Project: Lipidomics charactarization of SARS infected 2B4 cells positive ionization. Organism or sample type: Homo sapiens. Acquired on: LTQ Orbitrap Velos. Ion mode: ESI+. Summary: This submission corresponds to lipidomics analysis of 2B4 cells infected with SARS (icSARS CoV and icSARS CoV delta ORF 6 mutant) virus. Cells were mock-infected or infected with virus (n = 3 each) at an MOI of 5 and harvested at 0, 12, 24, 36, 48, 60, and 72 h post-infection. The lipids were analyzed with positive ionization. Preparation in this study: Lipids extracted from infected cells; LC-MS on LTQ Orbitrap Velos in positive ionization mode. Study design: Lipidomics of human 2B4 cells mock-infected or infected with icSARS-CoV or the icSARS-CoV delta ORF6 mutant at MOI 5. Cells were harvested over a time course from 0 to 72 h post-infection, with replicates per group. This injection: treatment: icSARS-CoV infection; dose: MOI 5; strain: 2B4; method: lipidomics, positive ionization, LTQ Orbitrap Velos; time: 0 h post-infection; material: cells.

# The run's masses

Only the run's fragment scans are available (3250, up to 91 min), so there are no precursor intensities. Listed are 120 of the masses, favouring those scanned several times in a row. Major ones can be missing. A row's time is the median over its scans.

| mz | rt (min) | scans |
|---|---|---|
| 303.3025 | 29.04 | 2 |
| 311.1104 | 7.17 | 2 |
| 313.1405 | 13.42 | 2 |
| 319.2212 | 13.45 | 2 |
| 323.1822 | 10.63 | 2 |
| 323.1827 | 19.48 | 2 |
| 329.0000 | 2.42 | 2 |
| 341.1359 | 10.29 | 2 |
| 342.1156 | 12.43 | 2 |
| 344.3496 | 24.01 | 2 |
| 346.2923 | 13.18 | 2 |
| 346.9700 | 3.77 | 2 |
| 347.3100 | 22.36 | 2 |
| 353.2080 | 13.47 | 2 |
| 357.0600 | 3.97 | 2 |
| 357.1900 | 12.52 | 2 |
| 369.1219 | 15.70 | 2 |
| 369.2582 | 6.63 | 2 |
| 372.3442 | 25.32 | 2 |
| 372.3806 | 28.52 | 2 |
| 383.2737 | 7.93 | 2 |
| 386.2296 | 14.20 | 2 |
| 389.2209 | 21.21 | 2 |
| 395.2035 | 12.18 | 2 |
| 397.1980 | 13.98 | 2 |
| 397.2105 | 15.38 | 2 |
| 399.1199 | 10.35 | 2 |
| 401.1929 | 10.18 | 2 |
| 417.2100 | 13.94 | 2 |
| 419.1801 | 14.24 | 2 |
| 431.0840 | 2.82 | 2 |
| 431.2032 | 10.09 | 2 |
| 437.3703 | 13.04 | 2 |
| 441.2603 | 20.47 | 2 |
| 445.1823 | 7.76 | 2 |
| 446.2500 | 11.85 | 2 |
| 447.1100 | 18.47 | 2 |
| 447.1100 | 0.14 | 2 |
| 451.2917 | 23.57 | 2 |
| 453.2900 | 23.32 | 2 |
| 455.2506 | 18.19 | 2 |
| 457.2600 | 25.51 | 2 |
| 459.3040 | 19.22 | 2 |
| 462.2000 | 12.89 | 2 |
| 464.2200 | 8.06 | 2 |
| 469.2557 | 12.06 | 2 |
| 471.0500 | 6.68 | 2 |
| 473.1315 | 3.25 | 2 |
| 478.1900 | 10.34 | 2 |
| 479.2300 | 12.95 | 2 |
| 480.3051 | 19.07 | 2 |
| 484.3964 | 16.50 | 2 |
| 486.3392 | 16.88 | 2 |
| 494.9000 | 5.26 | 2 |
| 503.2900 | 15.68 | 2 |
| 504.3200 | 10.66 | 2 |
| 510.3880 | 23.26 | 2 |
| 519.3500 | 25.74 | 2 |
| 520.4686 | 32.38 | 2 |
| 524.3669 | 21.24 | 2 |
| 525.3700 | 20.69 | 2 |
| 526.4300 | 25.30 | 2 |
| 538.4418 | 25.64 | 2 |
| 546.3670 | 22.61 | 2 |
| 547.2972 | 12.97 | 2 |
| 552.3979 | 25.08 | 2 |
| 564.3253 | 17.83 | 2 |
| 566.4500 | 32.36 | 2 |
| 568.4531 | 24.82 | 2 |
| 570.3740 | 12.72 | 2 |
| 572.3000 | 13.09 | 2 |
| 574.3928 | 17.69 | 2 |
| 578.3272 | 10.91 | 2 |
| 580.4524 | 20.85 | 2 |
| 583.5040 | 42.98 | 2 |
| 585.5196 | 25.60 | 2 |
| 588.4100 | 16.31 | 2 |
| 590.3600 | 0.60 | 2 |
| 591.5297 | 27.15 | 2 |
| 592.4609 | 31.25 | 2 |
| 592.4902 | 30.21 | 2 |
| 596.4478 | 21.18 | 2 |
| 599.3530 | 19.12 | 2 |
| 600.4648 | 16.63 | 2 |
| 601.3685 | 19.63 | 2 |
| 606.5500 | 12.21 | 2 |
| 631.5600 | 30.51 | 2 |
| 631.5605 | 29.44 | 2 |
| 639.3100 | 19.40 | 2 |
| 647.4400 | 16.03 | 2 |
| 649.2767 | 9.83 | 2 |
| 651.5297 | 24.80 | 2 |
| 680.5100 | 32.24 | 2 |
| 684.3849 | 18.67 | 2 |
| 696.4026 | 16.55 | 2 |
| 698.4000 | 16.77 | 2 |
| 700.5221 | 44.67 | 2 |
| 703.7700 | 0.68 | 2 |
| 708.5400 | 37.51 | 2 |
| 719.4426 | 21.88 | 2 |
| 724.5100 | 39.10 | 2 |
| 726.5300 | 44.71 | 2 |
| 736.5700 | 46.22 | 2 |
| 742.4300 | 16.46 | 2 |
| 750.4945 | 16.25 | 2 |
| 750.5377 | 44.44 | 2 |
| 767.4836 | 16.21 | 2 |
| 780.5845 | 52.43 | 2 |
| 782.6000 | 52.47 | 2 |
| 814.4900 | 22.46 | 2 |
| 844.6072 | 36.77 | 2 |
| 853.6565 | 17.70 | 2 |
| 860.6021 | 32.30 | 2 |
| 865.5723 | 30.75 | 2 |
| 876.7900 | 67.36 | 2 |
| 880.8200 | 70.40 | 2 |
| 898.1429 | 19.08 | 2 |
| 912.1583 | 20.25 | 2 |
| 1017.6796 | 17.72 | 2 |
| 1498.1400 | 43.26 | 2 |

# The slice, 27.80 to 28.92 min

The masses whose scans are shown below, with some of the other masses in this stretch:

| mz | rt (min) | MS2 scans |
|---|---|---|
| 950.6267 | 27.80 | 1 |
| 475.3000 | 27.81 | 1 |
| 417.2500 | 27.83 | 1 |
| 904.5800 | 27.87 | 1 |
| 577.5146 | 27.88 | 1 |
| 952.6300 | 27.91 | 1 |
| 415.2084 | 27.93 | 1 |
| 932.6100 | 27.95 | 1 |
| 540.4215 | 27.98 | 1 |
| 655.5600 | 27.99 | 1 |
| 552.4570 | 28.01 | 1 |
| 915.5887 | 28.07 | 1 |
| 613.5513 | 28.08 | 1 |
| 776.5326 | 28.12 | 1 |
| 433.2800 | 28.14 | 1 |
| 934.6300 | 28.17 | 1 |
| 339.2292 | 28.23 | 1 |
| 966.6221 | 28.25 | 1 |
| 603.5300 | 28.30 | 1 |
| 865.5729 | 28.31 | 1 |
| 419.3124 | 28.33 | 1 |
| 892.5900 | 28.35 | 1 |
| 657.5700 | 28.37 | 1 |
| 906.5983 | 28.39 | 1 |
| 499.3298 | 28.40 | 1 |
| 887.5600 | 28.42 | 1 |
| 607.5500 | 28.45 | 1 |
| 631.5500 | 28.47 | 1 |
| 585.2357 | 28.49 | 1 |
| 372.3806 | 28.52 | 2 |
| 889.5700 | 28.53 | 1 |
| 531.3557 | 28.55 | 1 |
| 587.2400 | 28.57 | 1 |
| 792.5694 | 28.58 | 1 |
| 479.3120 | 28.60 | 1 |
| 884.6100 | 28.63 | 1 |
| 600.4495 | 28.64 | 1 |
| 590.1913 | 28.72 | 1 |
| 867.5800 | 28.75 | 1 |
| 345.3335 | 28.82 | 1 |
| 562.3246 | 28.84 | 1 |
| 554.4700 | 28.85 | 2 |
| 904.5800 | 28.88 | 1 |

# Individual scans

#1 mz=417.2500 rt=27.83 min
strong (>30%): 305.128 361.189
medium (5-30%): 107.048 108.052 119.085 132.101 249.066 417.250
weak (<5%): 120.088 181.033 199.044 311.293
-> Formula candidates: C27H33N2O2+ 0.78. If right, neutral C27H32N2O2, [M+H]+. Assuming C27H33N2O2+: fragment formulas: 361.189 C23H25N2O2+, 305.128 C19H17N2O2+, 249.066 C15H9N2O2+, 132.101 C6H14NO2+, 119.085 C9H11+, 107.048 C7H7O+. Neutral losses: C4H8 to 361.189.

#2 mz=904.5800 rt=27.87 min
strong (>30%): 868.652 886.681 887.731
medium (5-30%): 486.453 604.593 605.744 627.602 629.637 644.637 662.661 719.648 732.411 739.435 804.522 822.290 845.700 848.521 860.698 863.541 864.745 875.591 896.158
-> Ion formula probably C47H87NO13P+. This scan alone may not settle the call. Some main peaks are unassigned, so the spectrum may be mixed.

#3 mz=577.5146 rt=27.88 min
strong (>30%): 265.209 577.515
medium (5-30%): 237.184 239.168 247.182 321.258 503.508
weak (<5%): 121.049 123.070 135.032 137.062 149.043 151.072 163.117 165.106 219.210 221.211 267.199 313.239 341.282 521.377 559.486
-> Ion formula probably C37H69O4+. This scan alone may not settle the call.

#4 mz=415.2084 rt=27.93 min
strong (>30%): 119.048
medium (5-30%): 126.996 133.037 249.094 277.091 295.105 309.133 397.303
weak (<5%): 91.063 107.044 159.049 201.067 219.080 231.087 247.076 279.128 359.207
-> Ion formula probably C24H31O6+. (p = 0.58).
Annotated peaks:
  309.133: C16H21O6+ (C8H10 lost)
  119.048: C8H7O+
Ranked candidates for C24H30O6 [M+H]+:
  14% Cc1cccc(C(=O)OOC(C)(C)CCC(C)(C)OOC(=O)c2cccc(C)c2)c1
  86% not listed

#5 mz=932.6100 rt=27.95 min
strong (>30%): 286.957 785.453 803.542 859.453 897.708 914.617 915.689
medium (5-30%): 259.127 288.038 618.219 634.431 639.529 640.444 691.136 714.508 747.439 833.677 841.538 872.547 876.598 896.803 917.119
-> Ion formula probably C49H91NO13P+. This scan alone may not settle the call. Some main peaks are unassigned, so the spectrum may be mixed.

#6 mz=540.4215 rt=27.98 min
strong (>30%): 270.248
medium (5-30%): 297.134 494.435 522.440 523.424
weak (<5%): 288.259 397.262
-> Ion formula probably C31H58NO6+. This scan alone may not settle the call. Some main peaks are unassigned, so the spectrum may be mixed.

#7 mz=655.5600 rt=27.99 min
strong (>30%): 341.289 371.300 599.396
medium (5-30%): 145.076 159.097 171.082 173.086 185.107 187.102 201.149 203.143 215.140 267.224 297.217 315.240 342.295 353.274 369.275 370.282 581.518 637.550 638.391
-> Ion formula probably C43H75O4+. This scan alone may not settle the call.

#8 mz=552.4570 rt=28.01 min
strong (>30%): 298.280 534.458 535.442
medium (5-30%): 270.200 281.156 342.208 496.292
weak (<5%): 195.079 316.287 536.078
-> Ion formula probably C33H62NO5+. This scan alone may not settle the call. Some main peaks are unassigned, so the spectrum may be mixed.

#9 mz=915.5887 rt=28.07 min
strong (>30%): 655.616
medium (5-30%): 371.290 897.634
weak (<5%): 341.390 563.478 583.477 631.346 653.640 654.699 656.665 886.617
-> Probably PI 40:4, C49H87O13P, as [M+H]+. This scan alone may not settle the call. (p = 0.71).
Annotated peaks:
  371.290: C25H39O2+

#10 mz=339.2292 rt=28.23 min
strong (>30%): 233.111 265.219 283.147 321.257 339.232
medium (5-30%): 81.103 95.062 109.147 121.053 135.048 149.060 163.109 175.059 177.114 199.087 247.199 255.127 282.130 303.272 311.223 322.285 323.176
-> The ion is C23H31O2+. This scan alone may not settle the call. Some main peaks are unassigned, so the spectrum may be mixed.

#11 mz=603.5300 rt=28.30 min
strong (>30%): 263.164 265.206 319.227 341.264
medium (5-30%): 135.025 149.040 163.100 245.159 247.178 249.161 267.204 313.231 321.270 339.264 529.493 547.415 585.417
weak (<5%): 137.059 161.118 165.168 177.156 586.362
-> Ion formula probably C39H71O4+.

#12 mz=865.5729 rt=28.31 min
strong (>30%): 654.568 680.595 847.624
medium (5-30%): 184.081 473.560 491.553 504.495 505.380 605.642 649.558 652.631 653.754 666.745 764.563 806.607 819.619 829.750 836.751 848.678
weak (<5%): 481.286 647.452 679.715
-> The ion is C45H86O13P+. Another ion of the same compound would help confirm this.

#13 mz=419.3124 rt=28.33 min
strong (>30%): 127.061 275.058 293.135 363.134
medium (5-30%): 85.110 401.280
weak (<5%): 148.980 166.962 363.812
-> The ion is C26H43O4+. This scan alone may not settle the call. Some main peaks are unassigned, so the spectrum may be mixed.

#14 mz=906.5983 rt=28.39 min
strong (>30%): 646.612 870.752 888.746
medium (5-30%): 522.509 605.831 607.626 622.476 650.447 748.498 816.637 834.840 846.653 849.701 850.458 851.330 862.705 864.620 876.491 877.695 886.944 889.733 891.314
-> Ion formula probably C47H89NO13P+. Another ion of the same compound would help confirm this. Some main peaks are unassigned, so the spectrum may be mixed.

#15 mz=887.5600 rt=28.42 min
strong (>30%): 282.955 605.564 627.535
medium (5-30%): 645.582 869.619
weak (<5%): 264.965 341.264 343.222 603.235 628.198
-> Ion formula probably C47H84O13P+. This scan alone may not settle the call.

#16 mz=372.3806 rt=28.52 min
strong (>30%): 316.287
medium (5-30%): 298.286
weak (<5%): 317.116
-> Ion formula probably C23H50NO2+. This scan alone may not settle the call. Some main peaks are unassigned, so the spectrum may be mixed.

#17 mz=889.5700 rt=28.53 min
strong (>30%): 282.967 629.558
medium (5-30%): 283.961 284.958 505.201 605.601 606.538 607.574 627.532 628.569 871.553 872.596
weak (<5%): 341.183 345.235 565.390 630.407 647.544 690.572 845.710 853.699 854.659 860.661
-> Tentatively the lipid PI 38:3 (C47H85O13P, [M+H]+). This scan alone may not settle the call. (p = 0.66).
Annotated peaks:
  627.532: C41H71O4+
  607.574: C43H75O+
  605.601: C44H77+
  505.201: C19H38O13P+

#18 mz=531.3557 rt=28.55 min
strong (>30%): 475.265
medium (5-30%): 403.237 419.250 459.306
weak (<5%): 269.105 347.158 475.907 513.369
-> Ion formula probably C32H52O4P+. This scan alone may not settle the call. Some main peaks are unassigned, so the spectrum may be mixed.

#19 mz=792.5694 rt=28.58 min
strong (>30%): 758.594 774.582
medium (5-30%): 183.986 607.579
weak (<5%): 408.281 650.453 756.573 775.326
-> Ion formula probably C42H83NO10P+. This scan alone may not settle the call. Some main peaks are unassigned, so the spectrum may be mixed.

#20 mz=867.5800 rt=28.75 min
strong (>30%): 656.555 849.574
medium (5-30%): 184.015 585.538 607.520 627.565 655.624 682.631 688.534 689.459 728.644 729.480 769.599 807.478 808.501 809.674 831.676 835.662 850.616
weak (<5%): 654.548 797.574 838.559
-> Ion formula probably C47H84N2O10P+. Another ion of the same compound would help confirm this. (p = 0.52).
Annotated peaks:
  849.574: C47H82N2O9P+ (H2O lost)
  729.480: C38H70N2O9P+ (C9H14O lost)
  656.555: C42H74NO4+
  184.015: C7H7NO3P+

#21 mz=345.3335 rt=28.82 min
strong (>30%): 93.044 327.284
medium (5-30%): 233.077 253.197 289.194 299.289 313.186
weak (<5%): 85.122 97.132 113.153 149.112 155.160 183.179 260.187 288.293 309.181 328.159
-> Ion formula probably C21H45O3+. This scan alone may not settle the call. Some main peaks are unassigned, so the spectrum may be mixed.

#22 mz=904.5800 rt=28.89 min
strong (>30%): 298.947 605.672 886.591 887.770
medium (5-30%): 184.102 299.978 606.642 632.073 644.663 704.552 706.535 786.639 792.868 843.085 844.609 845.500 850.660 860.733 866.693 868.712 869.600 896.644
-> Ion formula probably C47H87NO13P+. This scan alone may not settle the call.

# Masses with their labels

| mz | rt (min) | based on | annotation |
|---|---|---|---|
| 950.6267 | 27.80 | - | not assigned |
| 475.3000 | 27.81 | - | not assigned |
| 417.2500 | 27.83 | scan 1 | not assigned |
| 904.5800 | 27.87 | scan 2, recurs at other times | tentatively C47H87NO13P+ (the spectrum may be mixed) (perhaps background, or a peak's tail) |
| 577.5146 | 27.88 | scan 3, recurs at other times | tentatively C37H69O4+ (perhaps background, or a peak's tail) |
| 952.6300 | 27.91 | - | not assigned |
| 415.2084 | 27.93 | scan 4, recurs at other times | tentatively C24H31O6+ (perhaps background, or a peak's tail) |
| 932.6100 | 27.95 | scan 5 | tentatively C49H91NO13P+ (the spectrum may be mixed) |
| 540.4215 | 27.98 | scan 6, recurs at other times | tentatively C31H58NO6+ (the spectrum may be mixed) (perhaps background, or a peak's tail) |
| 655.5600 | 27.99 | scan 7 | tentatively C43H75O4+ |
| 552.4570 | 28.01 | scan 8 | tentatively C33H62NO5+ (the spectrum may be mixed) |
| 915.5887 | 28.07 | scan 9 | likely PI 40:4, C49H87O13P [M+H]+ |
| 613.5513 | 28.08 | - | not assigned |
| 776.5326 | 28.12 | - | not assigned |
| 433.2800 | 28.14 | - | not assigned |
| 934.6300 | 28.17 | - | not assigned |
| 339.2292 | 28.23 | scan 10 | probably C23H31O2+ (the spectrum may be mixed) |
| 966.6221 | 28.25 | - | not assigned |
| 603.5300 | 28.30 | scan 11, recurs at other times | tentatively C39H71O4+ (perhaps background, or a peak's tail) |
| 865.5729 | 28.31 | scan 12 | probably C45H86O13P+ |
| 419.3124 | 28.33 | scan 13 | probably C26H43O4+ (the spectrum may be mixed) |
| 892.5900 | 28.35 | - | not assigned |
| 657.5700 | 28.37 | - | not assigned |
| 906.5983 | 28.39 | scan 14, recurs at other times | tentatively C47H89NO13P+ (the spectrum may be mixed) (perhaps background, or a peak's tail) |
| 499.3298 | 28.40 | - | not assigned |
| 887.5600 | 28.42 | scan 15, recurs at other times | tentatively C47H84O13P+ (perhaps background, or a peak's tail) |
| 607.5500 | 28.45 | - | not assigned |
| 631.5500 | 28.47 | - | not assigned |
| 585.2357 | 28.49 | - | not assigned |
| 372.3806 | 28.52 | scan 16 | tentatively C23H50NO2+ (the spectrum may be mixed) |
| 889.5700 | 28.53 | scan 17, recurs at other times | tentatively PI 38:3, C47H85O13P [M+H]+ (perhaps background, or a peak's tail) |
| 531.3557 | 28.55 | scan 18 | tentatively C32H52O4P+ (the spectrum may be mixed) |
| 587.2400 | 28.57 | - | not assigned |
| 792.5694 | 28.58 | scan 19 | tentatively C42H83NO10P+ (the spectrum may be mixed) |
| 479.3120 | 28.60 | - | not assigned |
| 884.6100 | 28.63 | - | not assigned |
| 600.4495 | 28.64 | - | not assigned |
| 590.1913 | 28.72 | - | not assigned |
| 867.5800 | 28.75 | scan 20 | tentatively C47H84N2O10P+ |
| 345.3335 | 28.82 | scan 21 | tentatively C21H45O3+ (the spectrum may be mixed) |
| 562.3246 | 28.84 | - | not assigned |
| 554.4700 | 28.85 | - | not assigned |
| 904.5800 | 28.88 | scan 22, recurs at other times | tentatively C47H87NO13P+ (perhaps background, or a peak's tail) |